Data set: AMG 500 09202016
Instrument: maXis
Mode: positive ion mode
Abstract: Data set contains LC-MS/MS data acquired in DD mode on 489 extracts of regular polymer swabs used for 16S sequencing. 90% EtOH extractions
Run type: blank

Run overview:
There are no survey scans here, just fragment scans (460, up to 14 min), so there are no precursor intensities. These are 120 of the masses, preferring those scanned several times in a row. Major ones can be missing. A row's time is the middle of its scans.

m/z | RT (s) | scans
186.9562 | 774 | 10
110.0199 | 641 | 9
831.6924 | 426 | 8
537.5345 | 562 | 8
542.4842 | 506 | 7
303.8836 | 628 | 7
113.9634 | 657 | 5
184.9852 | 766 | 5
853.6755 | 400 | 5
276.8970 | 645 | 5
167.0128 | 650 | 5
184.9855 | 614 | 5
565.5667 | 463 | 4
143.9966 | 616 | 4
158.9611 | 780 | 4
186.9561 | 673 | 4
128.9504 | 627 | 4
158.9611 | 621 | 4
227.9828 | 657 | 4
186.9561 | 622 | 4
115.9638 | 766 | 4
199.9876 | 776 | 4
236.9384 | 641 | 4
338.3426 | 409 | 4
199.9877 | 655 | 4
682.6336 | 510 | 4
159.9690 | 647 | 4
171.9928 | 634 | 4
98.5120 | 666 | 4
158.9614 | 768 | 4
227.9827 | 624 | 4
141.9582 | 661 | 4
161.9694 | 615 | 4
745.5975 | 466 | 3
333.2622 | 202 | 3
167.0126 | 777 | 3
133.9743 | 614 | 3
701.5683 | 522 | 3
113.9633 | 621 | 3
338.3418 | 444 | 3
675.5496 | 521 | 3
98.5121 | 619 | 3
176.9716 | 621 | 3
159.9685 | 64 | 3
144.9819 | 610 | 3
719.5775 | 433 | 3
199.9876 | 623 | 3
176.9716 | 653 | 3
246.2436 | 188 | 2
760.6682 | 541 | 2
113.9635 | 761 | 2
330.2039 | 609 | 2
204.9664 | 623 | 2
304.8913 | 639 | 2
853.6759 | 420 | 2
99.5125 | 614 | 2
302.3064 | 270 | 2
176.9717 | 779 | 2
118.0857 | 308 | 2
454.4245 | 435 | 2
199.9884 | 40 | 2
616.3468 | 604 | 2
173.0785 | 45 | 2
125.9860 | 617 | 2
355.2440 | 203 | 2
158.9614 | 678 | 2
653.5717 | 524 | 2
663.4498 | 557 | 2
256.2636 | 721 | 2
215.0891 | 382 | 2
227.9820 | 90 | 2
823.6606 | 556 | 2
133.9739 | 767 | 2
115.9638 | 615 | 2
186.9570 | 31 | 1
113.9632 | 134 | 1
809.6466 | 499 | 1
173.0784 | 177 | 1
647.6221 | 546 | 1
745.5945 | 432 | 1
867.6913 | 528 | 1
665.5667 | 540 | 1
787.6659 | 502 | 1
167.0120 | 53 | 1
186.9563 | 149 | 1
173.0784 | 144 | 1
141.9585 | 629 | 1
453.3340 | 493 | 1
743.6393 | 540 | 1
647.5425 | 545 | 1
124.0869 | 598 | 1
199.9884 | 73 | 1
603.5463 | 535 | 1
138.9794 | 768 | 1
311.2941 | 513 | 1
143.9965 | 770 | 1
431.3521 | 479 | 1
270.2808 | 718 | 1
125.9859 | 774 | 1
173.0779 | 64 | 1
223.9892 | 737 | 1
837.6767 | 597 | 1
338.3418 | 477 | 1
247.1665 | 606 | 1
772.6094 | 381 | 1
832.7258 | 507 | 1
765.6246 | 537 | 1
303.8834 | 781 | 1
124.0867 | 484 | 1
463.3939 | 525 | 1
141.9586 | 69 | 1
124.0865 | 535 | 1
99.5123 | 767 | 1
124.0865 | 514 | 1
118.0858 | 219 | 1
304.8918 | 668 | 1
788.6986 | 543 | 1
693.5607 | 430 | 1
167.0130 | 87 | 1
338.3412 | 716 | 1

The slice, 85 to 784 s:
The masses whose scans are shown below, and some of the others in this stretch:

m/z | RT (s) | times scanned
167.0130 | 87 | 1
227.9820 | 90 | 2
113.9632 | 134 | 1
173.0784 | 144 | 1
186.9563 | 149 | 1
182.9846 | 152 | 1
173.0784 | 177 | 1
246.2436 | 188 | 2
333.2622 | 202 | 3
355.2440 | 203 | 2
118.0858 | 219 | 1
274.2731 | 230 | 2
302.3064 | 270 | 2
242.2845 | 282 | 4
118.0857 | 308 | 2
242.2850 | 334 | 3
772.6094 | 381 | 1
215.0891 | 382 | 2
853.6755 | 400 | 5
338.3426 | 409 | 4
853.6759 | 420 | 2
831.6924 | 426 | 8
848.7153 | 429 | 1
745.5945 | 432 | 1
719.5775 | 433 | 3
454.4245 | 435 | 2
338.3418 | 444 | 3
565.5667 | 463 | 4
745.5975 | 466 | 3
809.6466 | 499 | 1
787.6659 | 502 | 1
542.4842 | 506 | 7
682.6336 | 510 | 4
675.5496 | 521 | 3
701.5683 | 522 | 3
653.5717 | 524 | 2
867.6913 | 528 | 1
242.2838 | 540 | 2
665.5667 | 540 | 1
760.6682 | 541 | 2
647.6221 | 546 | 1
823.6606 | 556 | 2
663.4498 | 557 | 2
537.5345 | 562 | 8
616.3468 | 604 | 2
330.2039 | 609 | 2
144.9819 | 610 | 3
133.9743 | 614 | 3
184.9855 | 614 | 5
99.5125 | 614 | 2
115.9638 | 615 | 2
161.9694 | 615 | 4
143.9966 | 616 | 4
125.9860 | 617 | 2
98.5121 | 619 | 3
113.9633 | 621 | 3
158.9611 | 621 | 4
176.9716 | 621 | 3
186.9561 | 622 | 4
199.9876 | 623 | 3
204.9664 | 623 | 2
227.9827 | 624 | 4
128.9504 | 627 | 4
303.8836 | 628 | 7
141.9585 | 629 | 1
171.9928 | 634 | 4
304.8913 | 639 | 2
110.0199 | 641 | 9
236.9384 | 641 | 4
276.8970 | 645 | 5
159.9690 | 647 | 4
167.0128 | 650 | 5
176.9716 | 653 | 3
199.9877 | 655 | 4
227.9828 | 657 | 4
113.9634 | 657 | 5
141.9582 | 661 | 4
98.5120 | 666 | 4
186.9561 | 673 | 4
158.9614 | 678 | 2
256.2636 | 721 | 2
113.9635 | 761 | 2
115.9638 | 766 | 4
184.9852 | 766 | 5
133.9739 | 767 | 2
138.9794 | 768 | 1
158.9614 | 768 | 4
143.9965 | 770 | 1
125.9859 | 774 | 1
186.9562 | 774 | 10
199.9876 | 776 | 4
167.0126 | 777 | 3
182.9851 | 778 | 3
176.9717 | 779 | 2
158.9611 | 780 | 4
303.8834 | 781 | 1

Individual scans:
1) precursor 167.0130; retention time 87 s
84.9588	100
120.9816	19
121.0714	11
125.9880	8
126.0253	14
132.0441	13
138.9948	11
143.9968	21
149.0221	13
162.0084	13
Likely inorganic or metal-containing ion.

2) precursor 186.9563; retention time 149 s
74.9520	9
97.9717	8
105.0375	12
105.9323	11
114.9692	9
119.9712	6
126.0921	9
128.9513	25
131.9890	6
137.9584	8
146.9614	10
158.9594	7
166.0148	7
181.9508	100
Likely inorganic or metal-containing ion. This scan alone may not settle the call.

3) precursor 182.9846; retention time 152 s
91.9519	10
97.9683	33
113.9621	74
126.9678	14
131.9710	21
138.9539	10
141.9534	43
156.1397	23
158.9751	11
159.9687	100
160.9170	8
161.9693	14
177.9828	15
Likely inorganic or metal-containing ion.

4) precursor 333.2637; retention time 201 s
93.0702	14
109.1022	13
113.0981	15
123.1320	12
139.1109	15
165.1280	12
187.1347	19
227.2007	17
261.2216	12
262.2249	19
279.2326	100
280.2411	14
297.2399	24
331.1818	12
Composition C18H37O5+; not identified further. Class: Fatty Acyls.
Candidates for C18H36O5 [M+H]+, with the chance of each:
Isophloionolic acid, O=C(O)CCCCCCCC(O)C(O)CCCCCCCCO: 18%
9,10,12-trihydroxyoctadecanoic acid, CCCCCCC(O)CC(O)C(O)CCCCCCCC(=O)O: 10%
9,10,13-trihydroxystearic acid, CCCCCC(O)CCC(O)C(O)CCCCCCCC(=O)O: 5%
other: 67%
Peak formulas, by exact mass:
m/z 93.0702 C7H9+
m/z 139.1109 C9H15O+
m/z 165.1280 C11H17O+
m/z 227.2007 C14H27O2+ (loss of C4H10O3)
m/z 261.2216 C18H29O+
m/z 279.2326 C18H31O2+ (loss of 3 H2O)

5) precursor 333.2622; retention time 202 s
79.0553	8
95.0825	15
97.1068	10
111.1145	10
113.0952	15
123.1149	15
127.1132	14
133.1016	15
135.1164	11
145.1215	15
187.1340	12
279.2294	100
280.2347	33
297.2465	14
Composition C18H37O5+; not identified further. This scan alone may not settle the call.

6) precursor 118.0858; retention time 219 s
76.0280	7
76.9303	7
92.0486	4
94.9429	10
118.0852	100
Ion formula probably C5H12NO2+.

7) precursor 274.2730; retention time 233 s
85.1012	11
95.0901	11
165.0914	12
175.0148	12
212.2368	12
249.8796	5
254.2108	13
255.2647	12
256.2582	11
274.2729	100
Ion formula probably C16H36NO2+. This scan alone may not settle the call.

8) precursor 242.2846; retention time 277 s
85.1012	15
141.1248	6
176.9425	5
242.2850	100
Composition C16H36N+; not identified further. Class: Organonitrogen compounds.
Peak formulas, by exact mass:
m/z 85.1012 C6H13+ (loss of C10H23N)
m/z 242.2850 C16H36N+ (precursor)

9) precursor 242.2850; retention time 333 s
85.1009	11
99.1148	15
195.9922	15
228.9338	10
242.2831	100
Composition C16H36N+; not identified further.

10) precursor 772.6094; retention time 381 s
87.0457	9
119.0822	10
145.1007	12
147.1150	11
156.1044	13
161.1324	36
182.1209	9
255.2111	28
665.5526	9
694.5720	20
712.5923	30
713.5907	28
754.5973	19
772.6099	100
Neutral losses: H2O to 754.5973.

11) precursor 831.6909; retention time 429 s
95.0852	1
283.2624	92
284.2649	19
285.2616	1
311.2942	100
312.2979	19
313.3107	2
Composition C48H95O10+; not identified further. Another ion of the same compound would help confirm this.
Peak formulas, by exact mass:
m/z 283.2624 C18H35O2+
m/z 311.2942 C20H39O2+

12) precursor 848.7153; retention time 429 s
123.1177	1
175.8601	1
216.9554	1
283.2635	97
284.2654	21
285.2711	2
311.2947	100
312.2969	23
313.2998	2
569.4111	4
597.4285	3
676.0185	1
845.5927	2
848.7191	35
[M+NH4]+ of C48H94O10; a weak lead is CCCCCCCCCCCCCCCCCC(=O)OCCOCCOCCOCCOCCOCCOCCOC(=O)CCCCCCCCCCCCCCC or something close to it. Class: Glycerolipids.
Candidates for C48H94O10 [M+NH4]+, with the chance of each:
CCCCCCCCCCCCCCCCCC(=O)OCCOCCOCCOCCOCCOCCOCCOC(=O)CCCCCCCCCCCCCCC: 44%
other: 56%
Peak formulas, by exact mass:
m/z 283.2635 C18H35O2+
m/z 311.2947 C20H39O2+
m/z 848.7191 C48H98NO10+ (precursor)

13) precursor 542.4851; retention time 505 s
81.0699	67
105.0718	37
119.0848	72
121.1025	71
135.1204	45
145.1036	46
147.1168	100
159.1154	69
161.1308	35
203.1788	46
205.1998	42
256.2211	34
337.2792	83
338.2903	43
Not annotated.

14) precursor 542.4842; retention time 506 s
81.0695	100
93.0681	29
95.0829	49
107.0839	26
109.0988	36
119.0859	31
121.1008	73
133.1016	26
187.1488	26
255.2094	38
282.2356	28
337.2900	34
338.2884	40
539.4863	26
No annotation.

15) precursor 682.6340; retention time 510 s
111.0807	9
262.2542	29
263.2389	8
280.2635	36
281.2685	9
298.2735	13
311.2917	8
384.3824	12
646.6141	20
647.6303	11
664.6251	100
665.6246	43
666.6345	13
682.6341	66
Ion C42H84NO5+, likely [M+H]+ of C42H83NO5; structure open. Class: Sphingolipids.
Peak formulas, by exact mass:
m/z 111.0807 C7H11O+
m/z 262.2542 C18H32N+
m/z 280.2635 C18H34NO+
m/z 298.2735 C18H36NO2+
m/z 384.3824 C24H50NO2+
m/z 646.6141 C42H80NO3+ (loss of 2 H2O)
m/z 664.6251 C42H82NO4+ (loss of H2O)
m/z 682.6341 C42H84NO5+ (precursor)

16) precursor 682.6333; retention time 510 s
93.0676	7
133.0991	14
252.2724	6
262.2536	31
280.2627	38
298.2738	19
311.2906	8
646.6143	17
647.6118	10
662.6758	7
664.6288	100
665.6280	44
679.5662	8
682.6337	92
Composition C42H84NO5+; not identified further. Class: Sphingolipids.
Peak formulas, by exact mass:
m/z 262.2536 C18H32N+
m/z 280.2627 C18H34NO+
m/z 298.2738 C18H36NO2+
m/z 646.6143 C42H80NO3+ (loss of 2 H2O)
m/z 682.6337 C42H84NO5+ (precursor)

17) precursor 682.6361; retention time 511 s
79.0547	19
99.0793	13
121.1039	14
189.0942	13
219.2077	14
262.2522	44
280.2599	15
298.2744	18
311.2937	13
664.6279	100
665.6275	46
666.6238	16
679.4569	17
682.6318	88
Composition C42H84NO5+; not identified further.

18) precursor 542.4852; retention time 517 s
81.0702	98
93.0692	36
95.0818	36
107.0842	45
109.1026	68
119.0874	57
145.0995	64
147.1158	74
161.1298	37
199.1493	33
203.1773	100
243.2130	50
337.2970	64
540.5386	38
Unknown.

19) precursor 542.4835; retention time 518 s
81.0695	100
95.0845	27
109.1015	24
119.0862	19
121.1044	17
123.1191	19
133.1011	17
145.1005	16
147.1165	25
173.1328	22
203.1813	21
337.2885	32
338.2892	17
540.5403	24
Unassigned.

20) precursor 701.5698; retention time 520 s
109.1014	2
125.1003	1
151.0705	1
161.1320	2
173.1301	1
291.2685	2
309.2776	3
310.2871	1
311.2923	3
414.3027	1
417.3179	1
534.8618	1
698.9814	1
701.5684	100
Not annotated.

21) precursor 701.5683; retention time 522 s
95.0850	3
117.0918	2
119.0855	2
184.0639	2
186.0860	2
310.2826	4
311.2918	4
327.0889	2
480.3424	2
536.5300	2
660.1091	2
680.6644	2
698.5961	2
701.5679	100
Unknown.

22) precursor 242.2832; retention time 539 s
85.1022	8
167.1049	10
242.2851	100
Composition C16H36N+; not identified further. This scan alone may not settle the call.

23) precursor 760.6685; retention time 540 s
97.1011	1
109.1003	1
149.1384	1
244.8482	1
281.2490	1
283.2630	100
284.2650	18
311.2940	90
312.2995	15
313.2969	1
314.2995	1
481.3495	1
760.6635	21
[M+NH4]+ of C44H86O8; a weak lead is CCCCCCCCCCCCCCCCCC(=O)OCCOCCOCCOCCOCCOC(=O)CCCCCCCCCCCCCCC or something close to it. Class: Glycerolipids.
Peak formulas, by exact mass:
m/z 283.2630 C18H35O2+
m/z 311.2940 C20H39O2+
m/z 760.6635 C44H90NO8+ (precursor)

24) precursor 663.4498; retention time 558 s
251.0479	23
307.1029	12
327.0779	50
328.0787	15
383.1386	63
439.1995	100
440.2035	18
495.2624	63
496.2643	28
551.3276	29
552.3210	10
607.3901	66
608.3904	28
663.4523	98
[M+H]+ of C42H63O4P, probably Tris(2,4-di-tert-butylphenyl)phosphate, CC(C)(C)c1ccc(OP(=O)(Oc2ccc(C(C)(C)C)cc2C(C)(C)C)Oc2ccc(C(C)(C)C)cc2C(C)(C)C)c(C(C)(C)C)c1. Class: Organic phosphoric acids and derivatives.
Candidates for C42H63O4P [M+H]+, with the chance of each:
Tris(2,4-di-tert-butylphenyl)phosphate, CC(C)(C)c1ccc(OP(=O)(Oc2ccc(C(C)(C)C)cc2C(C)(C)C)Oc2ccc(C(C)(C)C)cc2C(C)(C)C)c(C(C)(C)C)c1: 77%
other: 23%
Peak formulas, by exact mass:
m/z 383.1386 C22H24O4P+
m/z 495.2624 C30H40O4P+ (loss of C12H24)
m/z 551.3276 C34H48O4P+ (loss of C8H16)
m/z 607.3901 C38H56O4P+ (loss of C4H8)
m/z 663.4523 C42H64O4P+ (precursor)

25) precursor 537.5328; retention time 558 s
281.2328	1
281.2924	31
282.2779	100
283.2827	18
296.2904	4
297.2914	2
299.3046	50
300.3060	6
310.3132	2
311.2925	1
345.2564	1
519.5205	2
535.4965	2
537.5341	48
[M+H]+ of C34H68N2O2; a weak lead is N-[2-(hexadecanoylamino)ethyl]hexadecanamide, CCCCCCCCCCCCCCCC(=O)NCCNC(=O)CCCCCCCCCCCCCCC or something close to it. Class: Fatty Acyls. This scan alone may not settle the call.
Peak formulas, by exact mass:
m/z 282.2779 C18H36NO+
m/z 299.3046 C18H39N2O+
m/z 537.5341 C34H69N2O2+ (precursor)

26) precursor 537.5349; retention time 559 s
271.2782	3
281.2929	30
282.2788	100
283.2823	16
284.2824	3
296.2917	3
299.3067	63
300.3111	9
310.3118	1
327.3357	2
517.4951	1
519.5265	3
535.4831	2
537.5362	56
[M+H]+ of C34H68N2O2; a weak lead is N-[2-(hexadecanoylamino)ethyl]hexadecanamide, CCCCCCCCCCCCCCCC(=O)NCCNC(=O)CCCCCCCCCCCCCCC or something close to it. Class: Fatty Acyls.
Peak formulas, by exact mass:
m/z 281.2929 C18H37N2+
m/z 282.2788 C18H36NO+
m/z 299.3067 C18H39N2O+
m/z 537.5362 C34H69N2O2+ (precursor)

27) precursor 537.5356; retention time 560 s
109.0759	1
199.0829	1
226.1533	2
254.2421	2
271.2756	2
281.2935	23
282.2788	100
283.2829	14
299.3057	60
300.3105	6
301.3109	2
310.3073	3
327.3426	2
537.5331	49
[M+H]+ of C34H68N2O2; a weak lead is N-[2-(hexadecanoylamino)ethyl]hexadecanamide, CCCCCCCCCCCCCCCC(=O)NCCNC(=O)CCCCCCCCCCCCCCC or something close to it. Class: Fatty Acyls.
Peak formulas, by exact mass:
m/z 281.2935 C18H37N2+
m/z 282.2788 C18H36NO+
m/z 299.3057 C18H39N2O+
m/z 537.5331 C34H69N2O2+ (precursor)

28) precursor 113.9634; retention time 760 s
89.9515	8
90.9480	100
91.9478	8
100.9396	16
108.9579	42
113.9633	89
Reads as iron adduct ion (FeC2H4NO+). This scan alone may not settle the call.

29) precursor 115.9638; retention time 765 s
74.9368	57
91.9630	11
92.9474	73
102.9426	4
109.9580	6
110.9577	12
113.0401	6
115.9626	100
Likely inorganic or metal-containing ion.

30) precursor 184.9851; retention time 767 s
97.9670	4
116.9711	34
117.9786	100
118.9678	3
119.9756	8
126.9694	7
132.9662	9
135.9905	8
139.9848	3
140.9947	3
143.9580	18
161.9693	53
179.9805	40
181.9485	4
Likely inorganic or metal-containing ion.

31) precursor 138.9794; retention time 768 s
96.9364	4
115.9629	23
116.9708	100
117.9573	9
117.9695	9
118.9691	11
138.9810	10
Likely inorganic or metal-containing ion.

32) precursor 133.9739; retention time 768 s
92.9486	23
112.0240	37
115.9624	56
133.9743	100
Likely inorganic or metal-containing ion. This scan alone may not settle the call.

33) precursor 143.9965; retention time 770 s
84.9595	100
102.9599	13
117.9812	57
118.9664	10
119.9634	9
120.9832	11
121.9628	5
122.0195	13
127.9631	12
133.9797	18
Likely inorganic or metal-containing ion.

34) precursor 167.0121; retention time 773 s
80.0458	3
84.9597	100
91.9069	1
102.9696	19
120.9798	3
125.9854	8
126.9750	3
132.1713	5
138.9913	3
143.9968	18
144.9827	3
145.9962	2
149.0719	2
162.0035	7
Likely inorganic or metal-containing ion.

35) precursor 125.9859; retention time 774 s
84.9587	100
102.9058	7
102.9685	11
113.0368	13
Likely inorganic or metal-containing ion.

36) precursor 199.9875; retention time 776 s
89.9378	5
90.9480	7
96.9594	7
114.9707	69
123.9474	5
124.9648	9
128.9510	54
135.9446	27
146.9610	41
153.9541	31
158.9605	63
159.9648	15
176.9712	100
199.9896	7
Likely inorganic or metal-containing ion.

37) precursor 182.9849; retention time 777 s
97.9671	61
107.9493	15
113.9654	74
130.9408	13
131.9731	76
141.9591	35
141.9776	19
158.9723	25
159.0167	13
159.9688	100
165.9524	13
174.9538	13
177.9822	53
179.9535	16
Likely inorganic or metal-containing ion.

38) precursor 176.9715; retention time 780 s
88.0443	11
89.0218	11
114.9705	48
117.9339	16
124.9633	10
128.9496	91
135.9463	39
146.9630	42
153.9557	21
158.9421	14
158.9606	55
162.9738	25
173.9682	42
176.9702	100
Reads as iron adduct ion (FeC3H7NO4+).

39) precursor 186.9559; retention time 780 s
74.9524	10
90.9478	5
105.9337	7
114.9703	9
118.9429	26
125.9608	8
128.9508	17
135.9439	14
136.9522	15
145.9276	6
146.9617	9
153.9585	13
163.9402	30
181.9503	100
Likely inorganic or metal-containing ion.

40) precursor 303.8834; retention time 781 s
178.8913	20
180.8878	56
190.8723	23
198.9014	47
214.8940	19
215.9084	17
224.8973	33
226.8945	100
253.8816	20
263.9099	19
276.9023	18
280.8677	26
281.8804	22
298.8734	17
Likely inorganic or metal-containing ion. This scan alone may not settle the call.

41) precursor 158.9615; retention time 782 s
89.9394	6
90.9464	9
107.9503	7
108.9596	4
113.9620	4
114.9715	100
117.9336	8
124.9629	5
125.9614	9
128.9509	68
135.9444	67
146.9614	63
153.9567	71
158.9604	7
Likely salt cluster ion.

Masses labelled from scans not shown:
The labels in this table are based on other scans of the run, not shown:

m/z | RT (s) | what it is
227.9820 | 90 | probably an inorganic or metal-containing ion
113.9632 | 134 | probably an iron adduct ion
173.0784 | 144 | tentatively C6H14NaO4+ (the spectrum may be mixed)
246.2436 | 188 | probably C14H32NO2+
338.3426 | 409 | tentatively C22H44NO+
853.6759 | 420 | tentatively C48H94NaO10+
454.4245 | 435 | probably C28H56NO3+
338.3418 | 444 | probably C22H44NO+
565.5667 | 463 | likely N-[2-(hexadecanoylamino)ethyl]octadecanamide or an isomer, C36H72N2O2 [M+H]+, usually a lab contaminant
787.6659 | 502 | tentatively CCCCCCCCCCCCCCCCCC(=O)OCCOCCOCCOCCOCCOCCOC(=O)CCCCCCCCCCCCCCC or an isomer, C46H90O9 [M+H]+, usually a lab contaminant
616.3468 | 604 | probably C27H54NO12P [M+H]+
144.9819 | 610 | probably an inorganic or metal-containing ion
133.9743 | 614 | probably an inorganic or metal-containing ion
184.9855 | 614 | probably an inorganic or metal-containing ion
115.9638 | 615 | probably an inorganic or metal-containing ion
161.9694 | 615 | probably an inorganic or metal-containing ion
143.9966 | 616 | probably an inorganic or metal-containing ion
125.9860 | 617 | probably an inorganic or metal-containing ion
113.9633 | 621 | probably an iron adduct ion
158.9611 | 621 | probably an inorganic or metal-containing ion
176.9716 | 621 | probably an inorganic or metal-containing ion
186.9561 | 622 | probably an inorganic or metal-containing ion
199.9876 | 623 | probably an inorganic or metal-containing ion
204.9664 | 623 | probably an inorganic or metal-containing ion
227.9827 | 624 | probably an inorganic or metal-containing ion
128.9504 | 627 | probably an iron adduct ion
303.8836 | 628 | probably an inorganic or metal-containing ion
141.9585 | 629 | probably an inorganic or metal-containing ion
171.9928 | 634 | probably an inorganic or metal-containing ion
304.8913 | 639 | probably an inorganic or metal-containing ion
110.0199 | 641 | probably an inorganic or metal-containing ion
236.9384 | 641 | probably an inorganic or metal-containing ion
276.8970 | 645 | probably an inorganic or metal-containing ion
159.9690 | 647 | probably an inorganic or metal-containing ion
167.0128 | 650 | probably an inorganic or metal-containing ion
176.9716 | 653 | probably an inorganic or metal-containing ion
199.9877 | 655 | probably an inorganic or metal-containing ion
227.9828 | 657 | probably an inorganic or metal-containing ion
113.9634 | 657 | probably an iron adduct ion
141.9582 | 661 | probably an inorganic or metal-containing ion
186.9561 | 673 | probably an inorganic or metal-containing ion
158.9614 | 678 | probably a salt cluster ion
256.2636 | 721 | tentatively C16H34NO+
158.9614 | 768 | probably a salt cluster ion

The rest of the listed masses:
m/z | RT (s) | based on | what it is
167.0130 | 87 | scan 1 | probably an inorganic or metal-containing ion
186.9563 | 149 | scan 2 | probably an inorganic or metal-containing ion
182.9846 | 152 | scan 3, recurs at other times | probably an inorganic or metal-containing ion (perhaps background, or a peak's tail)
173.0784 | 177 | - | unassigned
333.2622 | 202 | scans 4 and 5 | C18H37O5+
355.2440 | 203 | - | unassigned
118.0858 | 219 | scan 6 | tentatively C5H12NO2+
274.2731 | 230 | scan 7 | tentatively C16H36NO2+
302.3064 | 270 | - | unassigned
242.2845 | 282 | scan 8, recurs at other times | C16H36N+ (perhaps background, or a peak's tail)
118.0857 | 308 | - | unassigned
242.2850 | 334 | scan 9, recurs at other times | probably C16H36N+ (perhaps background, or a peak's tail)
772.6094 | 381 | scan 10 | unassigned
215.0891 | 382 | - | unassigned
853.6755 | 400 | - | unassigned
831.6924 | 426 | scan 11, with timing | probably [M+H]+ of the molecule that gives 848.7153 (C48H94O10), usually a lab contaminant
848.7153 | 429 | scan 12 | tentatively CCCCCCCCCCCCCCCCCC(=O)OCCOCCOCCOCCOCCOCCOCCOC(=O)CCCCCCCCCCCCCCC or an isomer, C48H94O10 [M+NH4]+, usually a lab contaminant
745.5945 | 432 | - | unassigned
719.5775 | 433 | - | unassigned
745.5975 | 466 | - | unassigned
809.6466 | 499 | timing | probably [M+Na]+ of the molecule that gives 787.6659 (C46H90O9), usually a lab contaminant
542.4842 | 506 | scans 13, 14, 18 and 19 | unassigned
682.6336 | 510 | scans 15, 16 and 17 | probably C42H83NO5 [M+H]+
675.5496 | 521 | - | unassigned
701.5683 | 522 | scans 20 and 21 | unassigned
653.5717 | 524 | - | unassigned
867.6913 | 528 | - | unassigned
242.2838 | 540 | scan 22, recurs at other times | probably C16H36N+ (perhaps background, or a peak's tail)
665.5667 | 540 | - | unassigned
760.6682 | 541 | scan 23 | tentatively CCCCCCCCCCCCCCCCCC(=O)OCCOCCOCCOCCOCCOC(=O)CCCCCCCCCCCCCCC or an isomer, C44H86O8 [M+NH4]+, usually a lab contaminant
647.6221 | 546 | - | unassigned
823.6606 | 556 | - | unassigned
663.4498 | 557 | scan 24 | likely Tris(2,4-di-tert-butylphenyl)phosphate, C42H63O4P [M+H]+, usually a lab contaminant
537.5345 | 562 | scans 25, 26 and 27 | tentatively N-[2-(hexadecanoylamino)ethyl]hexadecanamide or an isomer, C34H68N2O2 [M+H]+, usually a lab contaminant
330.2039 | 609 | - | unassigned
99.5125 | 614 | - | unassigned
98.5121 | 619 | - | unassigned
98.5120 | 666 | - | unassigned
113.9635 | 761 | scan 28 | probably an iron adduct ion
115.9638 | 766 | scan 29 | probably an inorganic or metal-containing ion
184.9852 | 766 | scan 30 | probably an inorganic or metal-containing ion
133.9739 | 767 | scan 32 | probably an inorganic or metal-containing ion
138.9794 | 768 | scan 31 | probably an inorganic or metal-containing ion
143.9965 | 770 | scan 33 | probably an inorganic or metal-containing ion
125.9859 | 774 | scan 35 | probably an inorganic or metal-containing ion
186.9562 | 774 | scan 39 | probably an inorganic or metal-containing ion
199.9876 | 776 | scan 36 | probably an inorganic or metal-containing ion
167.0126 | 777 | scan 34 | probably an inorganic or metal-containing ion
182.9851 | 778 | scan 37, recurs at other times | probably an inorganic or metal-containing ion (perhaps background, or a peak's tail)
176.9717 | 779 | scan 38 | probably an iron adduct ion
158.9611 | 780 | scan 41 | probably a salt cluster ion
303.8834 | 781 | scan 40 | probably an inorganic or metal-containing ion

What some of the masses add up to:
- At 429 s, 2 masses probably come from one molecule, tentatively CCCCCCCCCCCCCCCCCC(=O)OCCOCCOCCOCCOCCOCCOCCOC(=O)CCCCCCCCCCCCCCC or an isomer (C48H94O10), usually a lab contaminant: 848.7153 [M+NH4]+ and 831.6924 [M+H]+.
- At 502 s, 2 masses probably come from one molecule, tentatively CCCCCCCCCCCCCCCCCC(=O)OCCOCCOCCOCCOCCOCCOC(=O)CCCCCCCCCCCCCCC or an isomer (C46H90O9), usually a lab contaminant: 787.6659 [M+H]+ and 809.6466 [M+Na]+.